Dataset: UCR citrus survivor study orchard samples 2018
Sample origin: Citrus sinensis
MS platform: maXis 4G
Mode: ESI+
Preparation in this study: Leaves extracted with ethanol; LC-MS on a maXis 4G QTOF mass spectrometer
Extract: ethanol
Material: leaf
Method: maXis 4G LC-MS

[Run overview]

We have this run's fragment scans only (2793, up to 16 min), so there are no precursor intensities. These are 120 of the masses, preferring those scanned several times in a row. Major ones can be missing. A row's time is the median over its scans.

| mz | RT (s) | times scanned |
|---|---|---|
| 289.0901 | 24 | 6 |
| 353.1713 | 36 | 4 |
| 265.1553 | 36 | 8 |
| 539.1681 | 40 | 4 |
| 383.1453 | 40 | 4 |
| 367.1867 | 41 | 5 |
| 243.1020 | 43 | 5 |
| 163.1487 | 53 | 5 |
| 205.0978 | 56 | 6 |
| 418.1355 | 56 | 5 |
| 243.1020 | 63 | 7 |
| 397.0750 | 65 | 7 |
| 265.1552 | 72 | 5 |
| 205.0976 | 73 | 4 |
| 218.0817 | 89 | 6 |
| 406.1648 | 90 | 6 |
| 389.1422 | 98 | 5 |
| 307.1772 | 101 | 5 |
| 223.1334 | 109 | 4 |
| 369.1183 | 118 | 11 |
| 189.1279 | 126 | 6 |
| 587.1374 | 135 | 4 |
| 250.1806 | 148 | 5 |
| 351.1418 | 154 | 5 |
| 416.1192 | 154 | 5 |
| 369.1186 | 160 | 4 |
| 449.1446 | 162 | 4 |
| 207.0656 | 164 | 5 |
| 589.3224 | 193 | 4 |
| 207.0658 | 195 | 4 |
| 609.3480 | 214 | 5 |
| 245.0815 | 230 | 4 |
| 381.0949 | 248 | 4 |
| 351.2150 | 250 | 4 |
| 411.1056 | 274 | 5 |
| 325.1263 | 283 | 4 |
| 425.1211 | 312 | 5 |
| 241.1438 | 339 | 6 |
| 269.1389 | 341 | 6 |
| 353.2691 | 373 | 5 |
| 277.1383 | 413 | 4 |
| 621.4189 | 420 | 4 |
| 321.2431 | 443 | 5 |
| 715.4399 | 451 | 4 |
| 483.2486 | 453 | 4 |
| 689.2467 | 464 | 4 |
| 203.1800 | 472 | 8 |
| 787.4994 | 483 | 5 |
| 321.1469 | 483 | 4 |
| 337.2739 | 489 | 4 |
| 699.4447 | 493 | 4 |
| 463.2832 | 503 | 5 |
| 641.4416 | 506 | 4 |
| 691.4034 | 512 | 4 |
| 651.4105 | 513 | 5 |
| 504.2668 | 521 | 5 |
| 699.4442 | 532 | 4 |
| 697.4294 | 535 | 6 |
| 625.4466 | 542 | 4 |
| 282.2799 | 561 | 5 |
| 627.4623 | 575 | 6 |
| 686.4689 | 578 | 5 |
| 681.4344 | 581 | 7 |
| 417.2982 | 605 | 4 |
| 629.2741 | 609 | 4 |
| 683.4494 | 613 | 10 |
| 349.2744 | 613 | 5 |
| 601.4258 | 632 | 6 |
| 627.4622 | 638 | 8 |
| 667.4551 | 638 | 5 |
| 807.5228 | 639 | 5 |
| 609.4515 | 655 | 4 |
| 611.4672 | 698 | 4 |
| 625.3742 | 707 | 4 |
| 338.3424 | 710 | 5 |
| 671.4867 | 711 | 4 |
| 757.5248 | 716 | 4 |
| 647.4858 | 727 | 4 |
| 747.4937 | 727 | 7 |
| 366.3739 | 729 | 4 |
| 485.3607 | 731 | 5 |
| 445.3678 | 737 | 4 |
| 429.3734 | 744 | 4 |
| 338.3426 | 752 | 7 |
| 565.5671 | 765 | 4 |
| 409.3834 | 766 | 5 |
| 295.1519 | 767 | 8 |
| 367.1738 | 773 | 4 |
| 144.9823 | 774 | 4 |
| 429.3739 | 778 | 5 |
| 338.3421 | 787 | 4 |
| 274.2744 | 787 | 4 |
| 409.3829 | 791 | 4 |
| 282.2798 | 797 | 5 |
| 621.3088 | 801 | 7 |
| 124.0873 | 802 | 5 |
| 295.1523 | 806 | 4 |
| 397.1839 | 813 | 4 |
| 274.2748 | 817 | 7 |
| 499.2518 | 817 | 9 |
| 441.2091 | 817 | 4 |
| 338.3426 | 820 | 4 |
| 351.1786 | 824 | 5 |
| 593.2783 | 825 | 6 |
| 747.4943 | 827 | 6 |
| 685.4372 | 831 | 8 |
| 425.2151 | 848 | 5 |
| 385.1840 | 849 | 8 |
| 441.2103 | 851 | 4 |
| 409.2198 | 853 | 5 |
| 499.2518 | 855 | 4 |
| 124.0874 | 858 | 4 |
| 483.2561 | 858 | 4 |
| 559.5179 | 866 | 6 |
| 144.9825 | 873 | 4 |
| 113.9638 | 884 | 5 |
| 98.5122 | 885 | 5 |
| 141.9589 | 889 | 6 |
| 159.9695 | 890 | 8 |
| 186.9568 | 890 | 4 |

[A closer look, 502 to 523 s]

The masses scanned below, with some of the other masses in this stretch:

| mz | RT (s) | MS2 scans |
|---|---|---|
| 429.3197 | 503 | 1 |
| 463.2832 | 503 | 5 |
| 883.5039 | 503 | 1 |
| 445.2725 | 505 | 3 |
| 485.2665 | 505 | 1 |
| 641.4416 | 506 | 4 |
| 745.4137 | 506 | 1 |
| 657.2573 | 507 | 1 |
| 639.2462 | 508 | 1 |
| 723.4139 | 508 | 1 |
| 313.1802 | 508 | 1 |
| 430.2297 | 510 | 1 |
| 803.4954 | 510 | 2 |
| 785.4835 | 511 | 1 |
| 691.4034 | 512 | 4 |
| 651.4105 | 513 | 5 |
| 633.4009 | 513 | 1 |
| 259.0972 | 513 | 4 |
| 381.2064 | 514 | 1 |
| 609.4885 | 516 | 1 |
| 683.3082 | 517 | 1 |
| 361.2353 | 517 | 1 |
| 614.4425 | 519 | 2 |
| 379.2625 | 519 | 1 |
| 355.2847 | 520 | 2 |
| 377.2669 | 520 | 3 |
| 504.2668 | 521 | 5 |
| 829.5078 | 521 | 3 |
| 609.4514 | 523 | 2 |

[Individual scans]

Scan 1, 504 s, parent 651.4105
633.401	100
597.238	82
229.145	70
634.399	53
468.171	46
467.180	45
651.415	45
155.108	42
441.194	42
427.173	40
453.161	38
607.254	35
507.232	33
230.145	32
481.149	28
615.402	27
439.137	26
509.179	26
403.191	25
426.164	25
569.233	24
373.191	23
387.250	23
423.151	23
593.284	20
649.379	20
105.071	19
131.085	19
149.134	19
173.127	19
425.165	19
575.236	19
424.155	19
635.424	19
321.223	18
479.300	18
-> Ion formula probably C36H59O10+. Some main peaks are unassigned, so the spectrum may be mixed.

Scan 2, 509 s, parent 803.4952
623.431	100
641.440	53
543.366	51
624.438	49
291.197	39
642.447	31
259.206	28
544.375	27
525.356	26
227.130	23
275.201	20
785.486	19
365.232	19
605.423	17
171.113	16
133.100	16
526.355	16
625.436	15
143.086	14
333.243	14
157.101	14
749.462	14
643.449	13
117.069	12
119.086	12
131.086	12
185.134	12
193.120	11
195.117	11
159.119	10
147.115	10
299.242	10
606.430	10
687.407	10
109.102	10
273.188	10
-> Precursor loses H2O to 785.486, 3 H2O to 749.462, C6H10O5 to 641.440, C6H12O6 to 623.431. By mass alone: 171.113 C8H15N2O2+, 157.101 C12H13+, 143.086 C11H11+, 131.086 C10H11+, 119.086 C9H11+. No formula scored well. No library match.

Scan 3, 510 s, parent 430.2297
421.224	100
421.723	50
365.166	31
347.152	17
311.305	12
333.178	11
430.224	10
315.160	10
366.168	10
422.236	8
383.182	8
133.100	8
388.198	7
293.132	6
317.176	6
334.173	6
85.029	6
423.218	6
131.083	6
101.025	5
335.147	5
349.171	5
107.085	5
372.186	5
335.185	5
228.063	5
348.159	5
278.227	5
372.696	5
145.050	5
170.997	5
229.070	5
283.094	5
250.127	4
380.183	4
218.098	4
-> By mass alone: 107.085 C8H11+, 85.029 C4H5O2+. No formula scored well. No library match.

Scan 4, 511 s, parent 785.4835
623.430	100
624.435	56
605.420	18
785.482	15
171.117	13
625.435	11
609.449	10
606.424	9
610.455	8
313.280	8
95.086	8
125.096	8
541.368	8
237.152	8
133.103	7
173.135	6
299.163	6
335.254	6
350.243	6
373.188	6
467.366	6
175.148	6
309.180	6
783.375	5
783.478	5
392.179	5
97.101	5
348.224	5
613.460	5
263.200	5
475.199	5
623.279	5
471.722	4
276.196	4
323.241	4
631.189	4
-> Precursor loses C6H10O5 to 623.430, C6H8O6 to 609.449, C6H12O6 to 605.420. By mass alone: 171.117 C13H15+, 125.096 C8H13O+, 95.086 C7H11+. No formula scored well. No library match.

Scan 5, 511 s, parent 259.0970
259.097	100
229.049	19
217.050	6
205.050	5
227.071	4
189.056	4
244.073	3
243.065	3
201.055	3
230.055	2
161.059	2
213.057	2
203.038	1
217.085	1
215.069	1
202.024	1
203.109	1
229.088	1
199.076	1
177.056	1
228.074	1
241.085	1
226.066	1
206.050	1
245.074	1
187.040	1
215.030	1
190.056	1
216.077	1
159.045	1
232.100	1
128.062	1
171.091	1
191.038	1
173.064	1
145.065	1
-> The ion is C15H15O4+. (p = 1.00). Class: Coumarins and derivatives.
Assigned peaks: 199.076 C13H11O2+; 201.055 C12H9O3+; 205.050 C11H9O4+; 217.050 C12H9O4+; 217.085 C13H13O3+; 227.071 C14H11O3+; 229.049 C13H9O4+; 243.065 C14H11O4+; 244.073 C14H12O4+•; 259.097 C15H15O4+ (precursor)

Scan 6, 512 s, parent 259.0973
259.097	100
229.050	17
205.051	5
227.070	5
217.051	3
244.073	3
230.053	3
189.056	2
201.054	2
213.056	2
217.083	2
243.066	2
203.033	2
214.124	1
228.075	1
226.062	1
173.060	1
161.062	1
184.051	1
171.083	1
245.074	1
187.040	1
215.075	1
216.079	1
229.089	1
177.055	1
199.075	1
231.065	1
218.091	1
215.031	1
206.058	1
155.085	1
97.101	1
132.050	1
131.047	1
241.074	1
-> Likely formula C15H14O4 ([M+H]+, ion C15H15O4+). (p = 0.90).
Chance of each structure for C15H14O4 [M+H]+: Xanthoxyletin, COc1c2c(cc3oc(=O)ccc13)OC(C)(C)C=C2 24%; 5-Methoxyseselin, COc1cc2c(c3oc(=O)ccc13)C=CC(C)(C)O2 7%; something else 69%
Assigned peaks: 173.060 C11H9O2+; 187.040 C11H7O3+; 201.054 C12H9O3+; 203.033 C11H7O4+; 213.056 C13H9O3+; 227.070 C14H11O3+; 229.050 C13H9O4+; 243.066 C14H11O4+; 244.073 C14H12O4+•; 259.097 C15H15O4+ (precursor)

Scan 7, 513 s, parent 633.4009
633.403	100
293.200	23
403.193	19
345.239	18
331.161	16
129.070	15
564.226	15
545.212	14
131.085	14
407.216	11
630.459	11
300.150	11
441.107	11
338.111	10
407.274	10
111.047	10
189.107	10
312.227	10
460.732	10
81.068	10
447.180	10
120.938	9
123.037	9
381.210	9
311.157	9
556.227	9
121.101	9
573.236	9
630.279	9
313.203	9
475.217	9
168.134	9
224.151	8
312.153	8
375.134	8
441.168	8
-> Ion formula probably C36H57O9+. Another ion of the same compound would help confirm this.

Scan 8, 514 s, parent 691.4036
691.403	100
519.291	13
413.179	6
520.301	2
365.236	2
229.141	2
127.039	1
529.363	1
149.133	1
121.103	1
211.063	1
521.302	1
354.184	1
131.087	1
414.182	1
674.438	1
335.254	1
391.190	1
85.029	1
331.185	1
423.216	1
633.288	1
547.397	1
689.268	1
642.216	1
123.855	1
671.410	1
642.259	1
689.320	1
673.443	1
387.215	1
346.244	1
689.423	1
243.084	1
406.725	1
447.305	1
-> Ion formula probably C36H60NaO11+. This scan alone may not settle the call.

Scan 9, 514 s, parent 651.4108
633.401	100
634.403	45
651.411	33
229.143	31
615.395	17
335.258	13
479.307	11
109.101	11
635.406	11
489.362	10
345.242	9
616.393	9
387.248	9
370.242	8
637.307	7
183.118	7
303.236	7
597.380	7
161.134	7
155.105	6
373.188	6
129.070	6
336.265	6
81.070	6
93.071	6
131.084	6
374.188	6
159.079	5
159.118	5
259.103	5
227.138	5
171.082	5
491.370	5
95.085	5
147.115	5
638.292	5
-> Likely formula C36H58O10 ([M+H]+, ion C36H59O10+). (p = 0.73).
Chance of each structure for C36H58O10 [M+H]+: Faeriefungin A, CC(C)C1OC(=O)C=CC=CC=CC=CC=CCC(O)C(C)C(O)CC(O)CC(O)CC(O)CC(O)CC(O)CC(O)C=CC1C 21%; Reedsmycin D, CCC(C)C1OC(=O)C=CC=CC=CC=CC=CCC(O)CC(O)CC(O)CC(O)CC(O)CC(O)CC(O)CC(O)C=CC1C 15%; something else 64%
Assigned peaks: 81.070 C6H9+; 93.071 C7H9+; 95.085 C7H11+; 109.101 C8H13+; 129.070 C10H9+; 159.118 C12H15+; 259.103 C8H19O9+; 335.258 C21H35O3+; 345.242 C22H33O3+; 597.380 C36H53O7+; 633.401 C36H57O9+; 651.411 C36H59O10+ (precursor)

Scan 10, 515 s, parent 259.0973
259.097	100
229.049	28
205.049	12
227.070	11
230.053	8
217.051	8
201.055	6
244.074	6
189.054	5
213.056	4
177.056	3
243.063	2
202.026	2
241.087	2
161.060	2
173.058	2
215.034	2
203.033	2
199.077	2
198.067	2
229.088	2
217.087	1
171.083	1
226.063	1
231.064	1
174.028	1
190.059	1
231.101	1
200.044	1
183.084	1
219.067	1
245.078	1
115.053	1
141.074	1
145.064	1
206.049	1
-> The ion is C15H15O4+. (p = 1.00). Class: Coumarins and derivatives.
Assigned peaks: 161.060 C10H9O2+; 177.056 C10H9O3+; 189.054 C11H9O3+; 201.055 C12H9O3+; 203.033 C11H7O4+; 205.049 C11H9O4+; 215.034 C12H7O4+; 217.087 C13H13O3+; 227.070 C14H11O3+; 229.049 C13H9O4+; 231.064 C13H11O4+; 244.074 C14H12O4+•; 259.097 C15H15O4+ (precursor)

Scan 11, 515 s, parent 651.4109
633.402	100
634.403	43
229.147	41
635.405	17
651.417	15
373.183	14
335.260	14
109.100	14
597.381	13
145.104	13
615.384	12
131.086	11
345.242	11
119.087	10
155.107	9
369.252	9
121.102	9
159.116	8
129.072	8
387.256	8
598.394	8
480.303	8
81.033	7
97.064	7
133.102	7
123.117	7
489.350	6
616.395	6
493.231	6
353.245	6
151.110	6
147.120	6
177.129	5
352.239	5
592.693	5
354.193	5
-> Likely formula C36H58O10 ([M+H]+, ion C36H59O10+).

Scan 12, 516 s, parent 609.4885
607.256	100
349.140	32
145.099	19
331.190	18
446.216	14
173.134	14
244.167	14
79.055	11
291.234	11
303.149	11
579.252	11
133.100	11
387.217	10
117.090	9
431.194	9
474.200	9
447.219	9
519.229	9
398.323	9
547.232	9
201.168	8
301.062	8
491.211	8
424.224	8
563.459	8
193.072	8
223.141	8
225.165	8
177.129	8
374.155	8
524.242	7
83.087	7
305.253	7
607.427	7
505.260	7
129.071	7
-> Ion formula probably C40H65O4+. Some main peaks are unassigned, so the spectrum may be mixed.

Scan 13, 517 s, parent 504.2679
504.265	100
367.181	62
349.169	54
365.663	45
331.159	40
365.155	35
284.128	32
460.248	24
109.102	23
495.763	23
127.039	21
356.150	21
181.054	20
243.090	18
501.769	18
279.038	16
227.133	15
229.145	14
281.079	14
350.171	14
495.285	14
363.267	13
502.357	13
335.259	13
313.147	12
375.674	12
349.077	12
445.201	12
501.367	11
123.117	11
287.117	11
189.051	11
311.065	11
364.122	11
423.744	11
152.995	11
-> By mass alone: 127.039 C6H7O3+, 123.117 C9H15+, 109.102 C8H13+. No formula scored well. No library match.

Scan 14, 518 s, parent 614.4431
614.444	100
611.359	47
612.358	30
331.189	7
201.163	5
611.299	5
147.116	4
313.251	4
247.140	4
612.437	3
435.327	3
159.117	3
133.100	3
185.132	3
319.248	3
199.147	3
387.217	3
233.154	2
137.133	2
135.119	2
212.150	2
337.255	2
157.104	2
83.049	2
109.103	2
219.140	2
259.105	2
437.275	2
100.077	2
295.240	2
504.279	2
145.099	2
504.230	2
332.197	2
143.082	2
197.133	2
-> Ion formula probably C37H60NO6+. This scan alone may not settle the call.

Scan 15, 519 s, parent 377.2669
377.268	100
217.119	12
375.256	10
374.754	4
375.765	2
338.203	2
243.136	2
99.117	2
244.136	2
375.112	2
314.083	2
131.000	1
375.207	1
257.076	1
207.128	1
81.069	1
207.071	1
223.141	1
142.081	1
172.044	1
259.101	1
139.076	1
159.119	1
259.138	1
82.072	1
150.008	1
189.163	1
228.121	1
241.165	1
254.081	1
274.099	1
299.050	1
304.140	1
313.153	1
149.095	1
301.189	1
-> The ion is C21H38NaO4+. Another ion of the same compound would help confirm this.

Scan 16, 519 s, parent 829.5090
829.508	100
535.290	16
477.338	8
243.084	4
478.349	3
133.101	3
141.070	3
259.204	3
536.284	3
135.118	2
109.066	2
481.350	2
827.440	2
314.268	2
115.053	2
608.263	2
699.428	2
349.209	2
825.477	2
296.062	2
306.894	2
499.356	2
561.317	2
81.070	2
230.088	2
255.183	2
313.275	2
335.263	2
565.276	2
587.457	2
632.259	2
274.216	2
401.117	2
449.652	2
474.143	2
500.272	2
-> Ion formula probably C45H74NaO12+. (p = 0.57).
Assigned peaks: 81.070 C6H9+; 133.101 C10H13+; 141.070 C11H9+; 243.084 C9H16NaO6+; 259.204 C16H28NaO+; 313.275 C19H37O3+; 477.338 C32H45O3+; 481.350 C26H50NaO6+; 499.356 C33H48NaO2+; 536.284 C25H44O12+•; 699.428 C35H64NaO12+; 829.508 C45H74NaO12+ (precursor)

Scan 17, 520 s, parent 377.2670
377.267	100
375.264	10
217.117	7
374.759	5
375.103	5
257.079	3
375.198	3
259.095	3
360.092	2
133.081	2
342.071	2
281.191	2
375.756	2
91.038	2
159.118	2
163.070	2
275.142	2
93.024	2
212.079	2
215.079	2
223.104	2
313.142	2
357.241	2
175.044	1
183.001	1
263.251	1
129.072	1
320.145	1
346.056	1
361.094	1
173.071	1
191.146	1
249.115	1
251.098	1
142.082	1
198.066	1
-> The ion is C21H38NaO4+. Another ion of the same compound would help confirm this.

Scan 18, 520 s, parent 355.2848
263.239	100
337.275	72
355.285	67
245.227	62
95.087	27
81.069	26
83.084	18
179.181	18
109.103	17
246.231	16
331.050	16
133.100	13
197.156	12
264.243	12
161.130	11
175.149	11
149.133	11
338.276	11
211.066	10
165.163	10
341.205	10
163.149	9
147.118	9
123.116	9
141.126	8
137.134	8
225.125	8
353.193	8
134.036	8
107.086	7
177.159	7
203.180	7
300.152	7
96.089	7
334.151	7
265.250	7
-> The ion is C21H39O4+.

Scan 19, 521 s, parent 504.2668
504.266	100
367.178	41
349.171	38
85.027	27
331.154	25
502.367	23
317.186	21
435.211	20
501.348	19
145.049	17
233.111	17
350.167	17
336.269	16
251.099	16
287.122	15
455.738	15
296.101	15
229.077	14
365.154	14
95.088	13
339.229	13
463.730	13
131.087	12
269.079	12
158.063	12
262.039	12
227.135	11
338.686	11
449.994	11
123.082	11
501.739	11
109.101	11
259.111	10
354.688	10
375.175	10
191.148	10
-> By mass alone: 109.101 C8H13+. No formula scored well. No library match.

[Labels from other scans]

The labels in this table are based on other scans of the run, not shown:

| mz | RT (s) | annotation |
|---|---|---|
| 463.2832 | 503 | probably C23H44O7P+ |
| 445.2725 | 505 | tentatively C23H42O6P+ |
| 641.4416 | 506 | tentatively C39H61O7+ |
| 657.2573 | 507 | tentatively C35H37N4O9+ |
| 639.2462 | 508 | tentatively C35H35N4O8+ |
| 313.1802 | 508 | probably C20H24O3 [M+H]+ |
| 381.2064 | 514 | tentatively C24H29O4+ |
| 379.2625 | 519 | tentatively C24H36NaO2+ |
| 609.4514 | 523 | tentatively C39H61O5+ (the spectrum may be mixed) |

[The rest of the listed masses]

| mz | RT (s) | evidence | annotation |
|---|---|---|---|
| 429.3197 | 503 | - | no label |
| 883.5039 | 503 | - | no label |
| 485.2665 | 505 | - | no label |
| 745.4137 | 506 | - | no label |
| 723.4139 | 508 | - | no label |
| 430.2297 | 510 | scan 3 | no label |
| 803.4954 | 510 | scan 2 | no label |
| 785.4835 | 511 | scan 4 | no label |
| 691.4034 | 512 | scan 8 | tentatively C36H60NaO11+ |
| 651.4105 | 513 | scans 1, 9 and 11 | probably C36H58O10 [M+H]+ |
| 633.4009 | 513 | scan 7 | tentatively C36H57O9+ |
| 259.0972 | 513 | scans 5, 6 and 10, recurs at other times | probably C15H14O4 [M+H]+ (perhaps background, or a peak's tail) |
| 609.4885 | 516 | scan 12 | tentatively C40H65O4+ (the spectrum may be mixed) |
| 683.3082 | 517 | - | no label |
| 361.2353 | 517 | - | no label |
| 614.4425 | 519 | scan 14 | tentatively C37H60NO6+ |
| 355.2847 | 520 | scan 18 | probably C21H39O4+ |
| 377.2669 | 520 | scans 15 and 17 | probably C21H38NaO4+ |
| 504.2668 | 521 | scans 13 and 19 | no label |
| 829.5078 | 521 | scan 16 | tentatively C45H74NaO12+ |